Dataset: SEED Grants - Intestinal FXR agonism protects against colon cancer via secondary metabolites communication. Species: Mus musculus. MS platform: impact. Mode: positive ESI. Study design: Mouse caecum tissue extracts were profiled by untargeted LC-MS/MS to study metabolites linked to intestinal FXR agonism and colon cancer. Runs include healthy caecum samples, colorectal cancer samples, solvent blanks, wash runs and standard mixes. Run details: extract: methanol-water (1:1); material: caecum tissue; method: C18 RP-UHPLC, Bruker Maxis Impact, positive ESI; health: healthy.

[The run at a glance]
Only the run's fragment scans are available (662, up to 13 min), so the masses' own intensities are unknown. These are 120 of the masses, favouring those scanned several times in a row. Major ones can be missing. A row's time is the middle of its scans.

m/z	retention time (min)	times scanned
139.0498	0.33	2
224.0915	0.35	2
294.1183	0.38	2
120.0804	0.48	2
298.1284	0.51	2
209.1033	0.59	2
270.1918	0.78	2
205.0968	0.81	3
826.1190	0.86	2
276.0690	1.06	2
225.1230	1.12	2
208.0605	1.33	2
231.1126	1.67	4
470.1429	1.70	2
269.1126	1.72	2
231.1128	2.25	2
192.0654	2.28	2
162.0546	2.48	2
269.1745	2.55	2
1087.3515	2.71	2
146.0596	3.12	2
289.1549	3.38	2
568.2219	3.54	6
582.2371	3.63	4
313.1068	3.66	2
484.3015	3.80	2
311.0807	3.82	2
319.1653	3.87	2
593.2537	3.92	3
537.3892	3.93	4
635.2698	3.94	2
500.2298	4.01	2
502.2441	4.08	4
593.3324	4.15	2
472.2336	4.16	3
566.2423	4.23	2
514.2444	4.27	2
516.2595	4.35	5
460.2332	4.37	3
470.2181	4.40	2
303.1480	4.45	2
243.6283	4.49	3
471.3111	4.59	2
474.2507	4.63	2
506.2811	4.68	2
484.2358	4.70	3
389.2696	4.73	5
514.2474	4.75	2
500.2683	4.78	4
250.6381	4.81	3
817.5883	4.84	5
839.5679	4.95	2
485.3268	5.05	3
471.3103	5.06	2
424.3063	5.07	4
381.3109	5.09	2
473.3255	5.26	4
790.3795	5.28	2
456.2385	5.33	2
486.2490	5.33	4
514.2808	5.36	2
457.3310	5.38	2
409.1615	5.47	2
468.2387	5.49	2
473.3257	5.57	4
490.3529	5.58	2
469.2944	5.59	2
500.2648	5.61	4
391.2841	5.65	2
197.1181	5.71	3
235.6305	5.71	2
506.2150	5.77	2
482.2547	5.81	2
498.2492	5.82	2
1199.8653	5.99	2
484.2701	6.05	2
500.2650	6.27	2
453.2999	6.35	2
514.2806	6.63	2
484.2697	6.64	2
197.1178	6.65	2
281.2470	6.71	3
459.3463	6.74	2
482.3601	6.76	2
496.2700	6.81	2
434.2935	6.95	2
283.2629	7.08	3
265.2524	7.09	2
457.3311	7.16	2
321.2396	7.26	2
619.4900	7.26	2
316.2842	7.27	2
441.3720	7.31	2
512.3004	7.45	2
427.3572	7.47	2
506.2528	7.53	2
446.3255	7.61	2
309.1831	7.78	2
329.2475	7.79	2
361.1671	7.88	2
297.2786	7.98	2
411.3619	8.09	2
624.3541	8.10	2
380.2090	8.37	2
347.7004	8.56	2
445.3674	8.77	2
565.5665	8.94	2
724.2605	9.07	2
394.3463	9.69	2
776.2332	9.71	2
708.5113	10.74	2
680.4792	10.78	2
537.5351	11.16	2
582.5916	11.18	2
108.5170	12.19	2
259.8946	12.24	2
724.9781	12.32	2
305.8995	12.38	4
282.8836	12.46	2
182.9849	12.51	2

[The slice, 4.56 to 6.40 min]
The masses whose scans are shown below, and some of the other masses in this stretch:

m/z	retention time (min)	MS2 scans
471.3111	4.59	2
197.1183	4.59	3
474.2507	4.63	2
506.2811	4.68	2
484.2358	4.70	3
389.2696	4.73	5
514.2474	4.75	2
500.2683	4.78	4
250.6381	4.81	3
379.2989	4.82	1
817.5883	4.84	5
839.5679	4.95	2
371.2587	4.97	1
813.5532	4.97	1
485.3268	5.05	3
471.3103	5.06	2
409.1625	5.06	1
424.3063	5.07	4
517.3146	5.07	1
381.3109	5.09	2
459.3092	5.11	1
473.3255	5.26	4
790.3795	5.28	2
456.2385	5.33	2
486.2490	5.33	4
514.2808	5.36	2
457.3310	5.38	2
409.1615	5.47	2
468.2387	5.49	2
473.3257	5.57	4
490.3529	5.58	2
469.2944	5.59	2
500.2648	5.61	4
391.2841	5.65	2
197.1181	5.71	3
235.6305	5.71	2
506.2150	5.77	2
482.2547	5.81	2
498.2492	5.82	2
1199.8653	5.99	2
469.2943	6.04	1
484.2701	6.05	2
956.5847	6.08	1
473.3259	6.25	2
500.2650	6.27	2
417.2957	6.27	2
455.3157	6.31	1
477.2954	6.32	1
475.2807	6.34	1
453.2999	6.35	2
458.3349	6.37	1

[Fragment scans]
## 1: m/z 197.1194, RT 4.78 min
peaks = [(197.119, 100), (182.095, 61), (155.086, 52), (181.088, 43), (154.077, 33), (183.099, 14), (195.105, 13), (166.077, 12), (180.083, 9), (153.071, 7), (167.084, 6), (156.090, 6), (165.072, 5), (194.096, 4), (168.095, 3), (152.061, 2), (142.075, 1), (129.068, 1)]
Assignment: Neutral losses: CH5N to 166.077. Fragments with one fitting formula: 155.086 C12H11+. No confident formula. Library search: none.

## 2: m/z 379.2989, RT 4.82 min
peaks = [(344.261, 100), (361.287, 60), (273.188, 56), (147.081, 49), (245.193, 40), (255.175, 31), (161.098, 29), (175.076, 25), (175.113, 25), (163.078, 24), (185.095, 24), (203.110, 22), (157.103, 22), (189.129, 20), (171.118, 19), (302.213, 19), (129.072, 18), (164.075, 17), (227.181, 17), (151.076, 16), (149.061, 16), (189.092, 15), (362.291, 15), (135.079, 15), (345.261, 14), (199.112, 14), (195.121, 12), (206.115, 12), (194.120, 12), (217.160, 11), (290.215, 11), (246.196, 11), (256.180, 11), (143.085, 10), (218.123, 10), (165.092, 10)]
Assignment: Neutral losses: H2O to 361.287, H2O + NH3 to 344.261. Fragments with one fitting formula: 143.085 C11H11+. No confident formula. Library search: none.

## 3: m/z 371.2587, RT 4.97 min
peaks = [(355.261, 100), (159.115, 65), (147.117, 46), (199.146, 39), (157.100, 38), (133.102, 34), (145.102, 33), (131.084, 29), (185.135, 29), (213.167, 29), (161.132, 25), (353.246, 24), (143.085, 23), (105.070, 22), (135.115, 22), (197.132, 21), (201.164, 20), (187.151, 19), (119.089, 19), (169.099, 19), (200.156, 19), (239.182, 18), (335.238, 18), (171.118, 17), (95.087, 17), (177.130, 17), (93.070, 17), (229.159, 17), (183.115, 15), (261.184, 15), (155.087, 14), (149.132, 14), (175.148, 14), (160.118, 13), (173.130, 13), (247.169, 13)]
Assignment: Likely formula C24H38O5 ([M+H-2H2O]+, ion C24H35O3+).

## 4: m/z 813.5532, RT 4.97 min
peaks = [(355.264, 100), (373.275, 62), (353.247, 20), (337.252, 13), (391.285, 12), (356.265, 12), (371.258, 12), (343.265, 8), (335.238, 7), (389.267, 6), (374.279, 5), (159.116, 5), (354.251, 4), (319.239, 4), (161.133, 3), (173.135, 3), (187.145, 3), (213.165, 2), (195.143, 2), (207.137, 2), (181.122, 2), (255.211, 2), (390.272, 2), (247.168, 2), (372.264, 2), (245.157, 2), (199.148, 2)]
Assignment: Appears at about the same time as scan 3, and the two masses fit one molecule, C24H38O5, as [M+H-2H2O]+ there and [2M+H]+ here. The ion is then C48H77O10+.
Annotated peaks: 159.116: C12H15+; 335.238: C24H31O+; 337.252: C24H33O+; 353.247: C24H33O2+; 355.264: C24H35O2+; 371.258: C24H35O3+; 373.275: C24H37O3+; 389.267: C24H37O4+; 391.285: C24H39O4+

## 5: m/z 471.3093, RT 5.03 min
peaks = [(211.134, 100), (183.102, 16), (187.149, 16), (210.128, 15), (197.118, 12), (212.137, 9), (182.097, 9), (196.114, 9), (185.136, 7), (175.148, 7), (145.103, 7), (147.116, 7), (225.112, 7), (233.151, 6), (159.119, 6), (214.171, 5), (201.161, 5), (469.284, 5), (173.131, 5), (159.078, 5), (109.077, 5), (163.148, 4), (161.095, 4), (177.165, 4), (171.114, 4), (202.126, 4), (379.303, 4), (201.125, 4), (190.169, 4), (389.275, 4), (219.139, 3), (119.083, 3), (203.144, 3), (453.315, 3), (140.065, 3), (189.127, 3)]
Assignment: Ion formula C29H43O5+; adduct and structure open. This scan alone may not settle the call.

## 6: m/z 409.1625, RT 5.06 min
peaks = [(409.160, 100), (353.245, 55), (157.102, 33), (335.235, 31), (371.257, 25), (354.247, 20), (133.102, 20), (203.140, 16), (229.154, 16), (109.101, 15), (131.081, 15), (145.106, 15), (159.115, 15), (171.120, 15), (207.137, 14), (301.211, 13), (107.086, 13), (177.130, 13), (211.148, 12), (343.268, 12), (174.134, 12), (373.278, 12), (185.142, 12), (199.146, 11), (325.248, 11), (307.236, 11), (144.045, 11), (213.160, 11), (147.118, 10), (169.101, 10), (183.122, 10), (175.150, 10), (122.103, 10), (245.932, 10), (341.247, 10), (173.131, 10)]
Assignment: Tentative composition C22H26NaO6+. This scan alone may not settle the call. Some main peaks are unassigned, so the spectrum may be mixed.

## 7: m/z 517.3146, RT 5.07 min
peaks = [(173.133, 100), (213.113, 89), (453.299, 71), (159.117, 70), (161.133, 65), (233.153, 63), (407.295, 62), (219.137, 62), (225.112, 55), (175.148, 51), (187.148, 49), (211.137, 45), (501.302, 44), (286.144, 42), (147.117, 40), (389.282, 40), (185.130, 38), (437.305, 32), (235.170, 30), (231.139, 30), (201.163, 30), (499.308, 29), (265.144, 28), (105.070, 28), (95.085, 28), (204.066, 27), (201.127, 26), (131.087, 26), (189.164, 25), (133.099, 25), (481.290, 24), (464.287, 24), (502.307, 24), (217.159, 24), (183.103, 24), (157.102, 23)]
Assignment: Likely formula C30H44O7 ([M+H]+, ion C30H45O7+). Estimated probability 0.76.
Annotated peaks: 95.085: C7H11+; 105.070: C8H9+; 147.117: C11H15+; 159.117: C12H15+; 173.133: C13H17+; 175.148: C13H19+; 187.148: C14H19+; 189.164: C14H21+; 201.127: C14H17O+; 201.163: C15H21+; 217.159: C15H21O+; 219.137: C14H19O2+; 225.112: C12H17O4+; 233.153: C15H21O2+; 235.170: C15H23O2+; 389.282: C28H37O+; 407.295: C28H39O2+; 437.305: C29H41O3+; 453.299: C29H41O4+

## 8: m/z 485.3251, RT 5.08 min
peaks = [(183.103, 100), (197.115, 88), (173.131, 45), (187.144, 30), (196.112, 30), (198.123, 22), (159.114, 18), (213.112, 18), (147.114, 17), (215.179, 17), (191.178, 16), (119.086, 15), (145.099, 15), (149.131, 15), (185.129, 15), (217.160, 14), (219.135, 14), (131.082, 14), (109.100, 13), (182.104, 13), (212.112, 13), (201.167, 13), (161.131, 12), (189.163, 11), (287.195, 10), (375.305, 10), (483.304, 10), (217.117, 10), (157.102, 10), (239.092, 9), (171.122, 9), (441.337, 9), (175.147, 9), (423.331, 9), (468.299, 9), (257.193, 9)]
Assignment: Ion formula C30H45O5+; adduct and structure open. This scan alone may not settle the call.

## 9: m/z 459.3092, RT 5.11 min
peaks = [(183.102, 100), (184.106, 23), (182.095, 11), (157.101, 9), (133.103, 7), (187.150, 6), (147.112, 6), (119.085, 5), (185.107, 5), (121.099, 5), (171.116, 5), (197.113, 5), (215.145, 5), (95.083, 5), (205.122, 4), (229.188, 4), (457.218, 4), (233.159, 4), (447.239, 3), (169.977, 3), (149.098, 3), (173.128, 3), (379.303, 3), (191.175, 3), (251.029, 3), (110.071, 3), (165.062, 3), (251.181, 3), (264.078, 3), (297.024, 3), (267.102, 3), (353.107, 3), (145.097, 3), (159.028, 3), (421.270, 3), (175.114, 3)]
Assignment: Fragments with one fitting formula: 157.101 C12H13+, 147.112 C6H15N2O2+, 119.085 C9H11+. No confident formula. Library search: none.

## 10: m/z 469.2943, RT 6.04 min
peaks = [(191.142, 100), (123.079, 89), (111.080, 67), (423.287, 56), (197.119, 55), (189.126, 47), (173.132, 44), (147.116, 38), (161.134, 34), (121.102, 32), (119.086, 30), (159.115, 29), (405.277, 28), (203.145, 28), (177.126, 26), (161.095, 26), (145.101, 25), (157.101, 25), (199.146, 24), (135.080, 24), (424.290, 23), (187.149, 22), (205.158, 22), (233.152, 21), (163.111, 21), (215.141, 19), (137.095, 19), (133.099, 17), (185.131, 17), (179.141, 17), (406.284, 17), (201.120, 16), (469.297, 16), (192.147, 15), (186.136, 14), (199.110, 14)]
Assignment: Ion formula C29H41O5+; adduct and structure open. Estimated probability 0.99.
Annotated peaks: 111.080: C7H11O+; 119.086: C9H11+; 123.079: C8H11O+; 135.080: C9H11O+; 145.101: C11H13+; 147.116: C11H15+; 157.101: C12H13+; 161.095: C11H13O+; 163.111: C11H15O+; 173.132: C13H17+; 187.149: C14H19+; 191.142: C13H19O+; 199.110: C14H15O+; 205.158: C14H21O+; 233.152: C15H21O2+; 405.277: C28H37O2+; 406.284: C28H38O2+•; 423.287: C28H39O3+; 469.297: precursor

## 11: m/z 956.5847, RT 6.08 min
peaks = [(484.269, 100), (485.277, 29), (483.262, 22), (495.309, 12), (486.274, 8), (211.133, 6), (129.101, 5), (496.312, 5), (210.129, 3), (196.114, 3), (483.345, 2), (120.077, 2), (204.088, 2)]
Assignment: Tentative composition C46H89N2O14P2+. The selected precursor is its M+1 isotope peak. Estimated probability 0.56.

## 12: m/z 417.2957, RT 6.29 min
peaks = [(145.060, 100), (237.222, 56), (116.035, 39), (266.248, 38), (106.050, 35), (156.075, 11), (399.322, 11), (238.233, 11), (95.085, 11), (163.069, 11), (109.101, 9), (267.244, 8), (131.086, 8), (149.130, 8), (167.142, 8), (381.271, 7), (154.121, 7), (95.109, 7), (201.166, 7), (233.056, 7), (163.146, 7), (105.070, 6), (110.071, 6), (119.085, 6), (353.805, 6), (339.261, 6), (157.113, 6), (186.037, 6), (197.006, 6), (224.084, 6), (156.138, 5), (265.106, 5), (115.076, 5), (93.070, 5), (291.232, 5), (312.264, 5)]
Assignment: Tentative composition C21H41N2O6+. Estimated probability 0.52.
Annotated peaks: 93.070: C7H9+; 95.085: C7H11+; 105.070: C8H9+; 106.050: C3H8NO3+; 109.101: C8H13+; 116.035: C4H6NO3+; 119.085: C9H11+; 131.086: C10H11+; 145.060: C5H9N2O3+; 156.138: C9H18NO+; 167.142: C11H19O+; 266.248: C17H32NO+; 267.244: C16H31N2O+; 291.232: C19H31O2+

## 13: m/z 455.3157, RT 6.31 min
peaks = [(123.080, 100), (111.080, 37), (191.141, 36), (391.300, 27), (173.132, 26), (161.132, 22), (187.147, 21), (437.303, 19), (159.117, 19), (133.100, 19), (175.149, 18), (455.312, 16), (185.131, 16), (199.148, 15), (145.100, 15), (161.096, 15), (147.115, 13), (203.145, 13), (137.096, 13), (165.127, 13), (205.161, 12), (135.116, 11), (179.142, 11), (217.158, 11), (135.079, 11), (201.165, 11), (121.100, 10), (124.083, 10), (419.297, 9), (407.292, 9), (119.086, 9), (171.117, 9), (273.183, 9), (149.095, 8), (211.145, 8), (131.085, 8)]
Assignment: Likely formula C29H42O4 ([M+H]+, ion C29H43O4+). Estimated probability 0.72.
Annotated peaks: 111.080: C7H11O+; 119.086: C9H11+; 121.100: C9H13+; 123.080: C8H11O+; 131.085: C10H11+; 133.100: C10H13+; 135.079: C9H11O+; 135.116: C10H15+; 137.096: C9H13O+; 145.100: C11H13+; 149.095: C10H13O+; 159.117: C12H15+; 161.096: C11H13O+; 161.132: C12H17+; 165.127: C11H17O+; 171.117: C13H15+; 173.132: C13H17+; 175.149: C13H19+; 179.142: C12H19O+; 185.131: C14H17+; 187.147: C14H19+; 199.148: C15H19+; 217.158: C15H21O+; 273.183: C18H25O2+; 391.300: C28H39O+; 407.292: C28H39O2+; 437.303: C29H41O3+; 455.312: precursor

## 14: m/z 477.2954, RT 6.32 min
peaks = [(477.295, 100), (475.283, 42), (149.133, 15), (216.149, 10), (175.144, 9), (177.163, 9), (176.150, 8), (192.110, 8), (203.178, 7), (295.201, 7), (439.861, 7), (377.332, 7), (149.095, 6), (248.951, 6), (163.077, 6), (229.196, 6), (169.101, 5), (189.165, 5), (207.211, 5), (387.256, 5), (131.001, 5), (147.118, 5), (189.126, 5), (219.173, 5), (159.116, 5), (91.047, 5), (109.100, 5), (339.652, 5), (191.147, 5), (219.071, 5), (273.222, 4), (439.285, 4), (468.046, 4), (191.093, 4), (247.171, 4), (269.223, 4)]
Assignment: Tentative composition C29H42NaO4+. Another ion of the same compound would help confirm this.

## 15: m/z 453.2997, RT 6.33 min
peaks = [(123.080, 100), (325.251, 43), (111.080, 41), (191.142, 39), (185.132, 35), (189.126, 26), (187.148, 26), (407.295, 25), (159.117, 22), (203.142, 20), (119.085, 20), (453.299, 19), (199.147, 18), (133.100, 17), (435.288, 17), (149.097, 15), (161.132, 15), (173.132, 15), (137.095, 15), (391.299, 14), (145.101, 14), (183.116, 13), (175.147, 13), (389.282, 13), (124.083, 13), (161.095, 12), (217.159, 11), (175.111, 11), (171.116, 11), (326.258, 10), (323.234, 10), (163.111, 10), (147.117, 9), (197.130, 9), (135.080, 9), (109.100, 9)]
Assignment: Likely formula C29H40O4 ([M+H]+, ion C29H41O4+). Estimated probability 0.85.
Annotated peaks: 109.100: C8H13+; 111.080: C7H11O+; 119.085: C9H11+; 123.080: C8H11O+; 133.100: C10H13+; 135.080: C9H11O+; 137.095: C9H13O+; 145.101: C11H13+; 147.117: C11H15+; 149.097: C10H13O+; 159.117: C12H15+; 161.095: C11H13O+; 161.132: C12H17+; 163.111: C11H15O+; 171.116: C13H15+; 173.132: C13H17+; 175.111: C12H15O+; 175.147: C13H19+; 183.116: C14H15+; 185.132: C14H17+; 187.148: C14H19+; 189.126: C13H17O+; 191.142: C13H19O+; 199.147: C15H19+; 203.142: C14H19O+; 217.159: C15H21O+; 325.251: C23H33O+; 326.258: C23H34O+•; 389.282: C28H37O+; 391.299: C28H39O+; 407.295: C28H39O2+; 435.288: C29H39O3+; 453.299: precursor

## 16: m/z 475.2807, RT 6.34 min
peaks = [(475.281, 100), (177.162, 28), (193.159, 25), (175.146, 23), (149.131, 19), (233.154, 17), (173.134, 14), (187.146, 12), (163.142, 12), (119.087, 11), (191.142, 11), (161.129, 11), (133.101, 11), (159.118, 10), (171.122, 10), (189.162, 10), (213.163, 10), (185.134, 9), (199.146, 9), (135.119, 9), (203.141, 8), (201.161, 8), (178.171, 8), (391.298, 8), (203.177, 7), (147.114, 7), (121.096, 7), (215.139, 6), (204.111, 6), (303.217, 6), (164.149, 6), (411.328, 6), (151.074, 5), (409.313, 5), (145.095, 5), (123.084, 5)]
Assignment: Comes out with scan 15, and the two masses fit one molecule, C29H40O4, as [M+H]+ there and [M+Na]+ here. The ion is then C29H40NaO4+.

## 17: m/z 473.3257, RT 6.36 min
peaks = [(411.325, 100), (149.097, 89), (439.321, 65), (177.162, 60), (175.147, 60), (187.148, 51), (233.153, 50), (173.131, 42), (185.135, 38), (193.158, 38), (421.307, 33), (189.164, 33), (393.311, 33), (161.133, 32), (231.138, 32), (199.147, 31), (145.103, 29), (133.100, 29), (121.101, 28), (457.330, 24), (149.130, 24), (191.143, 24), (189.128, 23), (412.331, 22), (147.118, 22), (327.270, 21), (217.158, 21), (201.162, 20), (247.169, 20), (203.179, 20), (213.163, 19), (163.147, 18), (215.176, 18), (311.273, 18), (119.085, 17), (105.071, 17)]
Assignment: Tentative composition C29H45O5+. Estimated probability 0.58.
Annotated peaks: 119.085: C9H11+; 121.101: C9H13+; 133.100: C10H13+; 161.133: C12H17+; 163.147: C12H19+; 173.131: C13H17+; 175.147: C13H19+; 187.148: C14H19+; 189.164: C14H21+; 191.143: C13H19O+; 193.158: C13H21O+; 199.147: C15H19+; 203.179: C15H23+; 213.163: C16H21+; 217.158: C15H21O+; 231.138: C15H19O2+; 233.153: C15H21O2+; 247.169: C16H23O2+; 311.273: C23H35+; 411.325: C28H43O2+; 412.331: C28H44O2+•

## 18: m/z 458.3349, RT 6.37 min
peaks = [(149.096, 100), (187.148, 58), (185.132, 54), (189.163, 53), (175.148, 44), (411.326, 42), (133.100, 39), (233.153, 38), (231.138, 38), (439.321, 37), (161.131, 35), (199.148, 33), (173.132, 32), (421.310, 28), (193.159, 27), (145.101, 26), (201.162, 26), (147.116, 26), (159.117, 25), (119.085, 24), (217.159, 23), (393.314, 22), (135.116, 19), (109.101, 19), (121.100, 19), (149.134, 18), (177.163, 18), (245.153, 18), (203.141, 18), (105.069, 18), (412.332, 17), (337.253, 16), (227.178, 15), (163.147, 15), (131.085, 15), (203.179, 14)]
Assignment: Ion formula C29H45O4+; adduct and structure open. The selected precursor is its M+1 isotope peak. Estimated probability 0.97.

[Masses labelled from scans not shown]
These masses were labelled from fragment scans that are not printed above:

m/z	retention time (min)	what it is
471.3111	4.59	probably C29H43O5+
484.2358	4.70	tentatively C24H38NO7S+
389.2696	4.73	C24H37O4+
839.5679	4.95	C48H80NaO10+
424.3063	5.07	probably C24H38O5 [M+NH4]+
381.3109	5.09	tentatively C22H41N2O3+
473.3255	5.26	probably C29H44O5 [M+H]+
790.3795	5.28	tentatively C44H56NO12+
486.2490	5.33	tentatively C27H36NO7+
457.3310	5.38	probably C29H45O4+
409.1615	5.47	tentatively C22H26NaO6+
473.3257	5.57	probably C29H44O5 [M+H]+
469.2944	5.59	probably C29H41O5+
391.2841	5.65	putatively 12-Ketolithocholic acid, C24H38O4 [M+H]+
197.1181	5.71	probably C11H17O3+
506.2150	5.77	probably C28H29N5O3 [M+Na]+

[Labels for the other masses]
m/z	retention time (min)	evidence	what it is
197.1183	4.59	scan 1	no label
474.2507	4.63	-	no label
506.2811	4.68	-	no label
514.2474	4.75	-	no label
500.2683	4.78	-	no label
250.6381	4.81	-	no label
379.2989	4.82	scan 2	no label
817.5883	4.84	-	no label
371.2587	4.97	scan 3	probably C24H38O5 [M+H-2H2O]+
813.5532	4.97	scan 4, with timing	probably [2M+H]+ of the molecule that gives 371.2587 (C24H38O5)
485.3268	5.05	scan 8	probably C30H45O5+
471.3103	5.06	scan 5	probably C29H43O5+
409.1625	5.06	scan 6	tentatively C22H26NaO6+ (the spectrum may be mixed)
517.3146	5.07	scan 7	probably C30H44O7 [M+H]+
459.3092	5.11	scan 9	no label
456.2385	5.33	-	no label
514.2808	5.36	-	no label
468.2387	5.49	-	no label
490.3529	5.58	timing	probably [M+NH4]+ of the molecule that gives 473.3257 (C29H44O5)
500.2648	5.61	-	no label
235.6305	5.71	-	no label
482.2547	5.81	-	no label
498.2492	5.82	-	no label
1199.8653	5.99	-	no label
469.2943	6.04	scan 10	C29H41O5+
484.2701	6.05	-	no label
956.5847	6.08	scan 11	perhaps an isotope peak of C46H89N2O14P2+
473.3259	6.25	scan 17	tentatively C29H45O5+
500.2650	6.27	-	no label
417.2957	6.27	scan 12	tentatively C21H41N2O6+
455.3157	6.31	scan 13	probably C29H42O4 [M+H]+
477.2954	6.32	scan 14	tentatively C29H42NaO4+
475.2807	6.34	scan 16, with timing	probably [M+Na]+ of the molecule that gives 453.2999 (C29H40O4)
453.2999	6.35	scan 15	probably C29H40O4 [M+H]+
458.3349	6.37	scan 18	perhaps an isotope peak of C29H45O4+

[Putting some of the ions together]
- At 4.97 min, 2 masses probably come from one molecule, C24H38O5: 371.2587 [M+H-2H2O]+ and 813.5532 [2M+H]+.
- At 5.57 min, 2 masses probably come from one molecule, C29H44O5: 473.3257 [M+H]+ and 490.3529 [M+NH4]+.
- At 6.35 min, 2 masses probably come from one molecule, C29H40O4: 453.2999 [M+H]+ and 475.2807 [M+Na]+.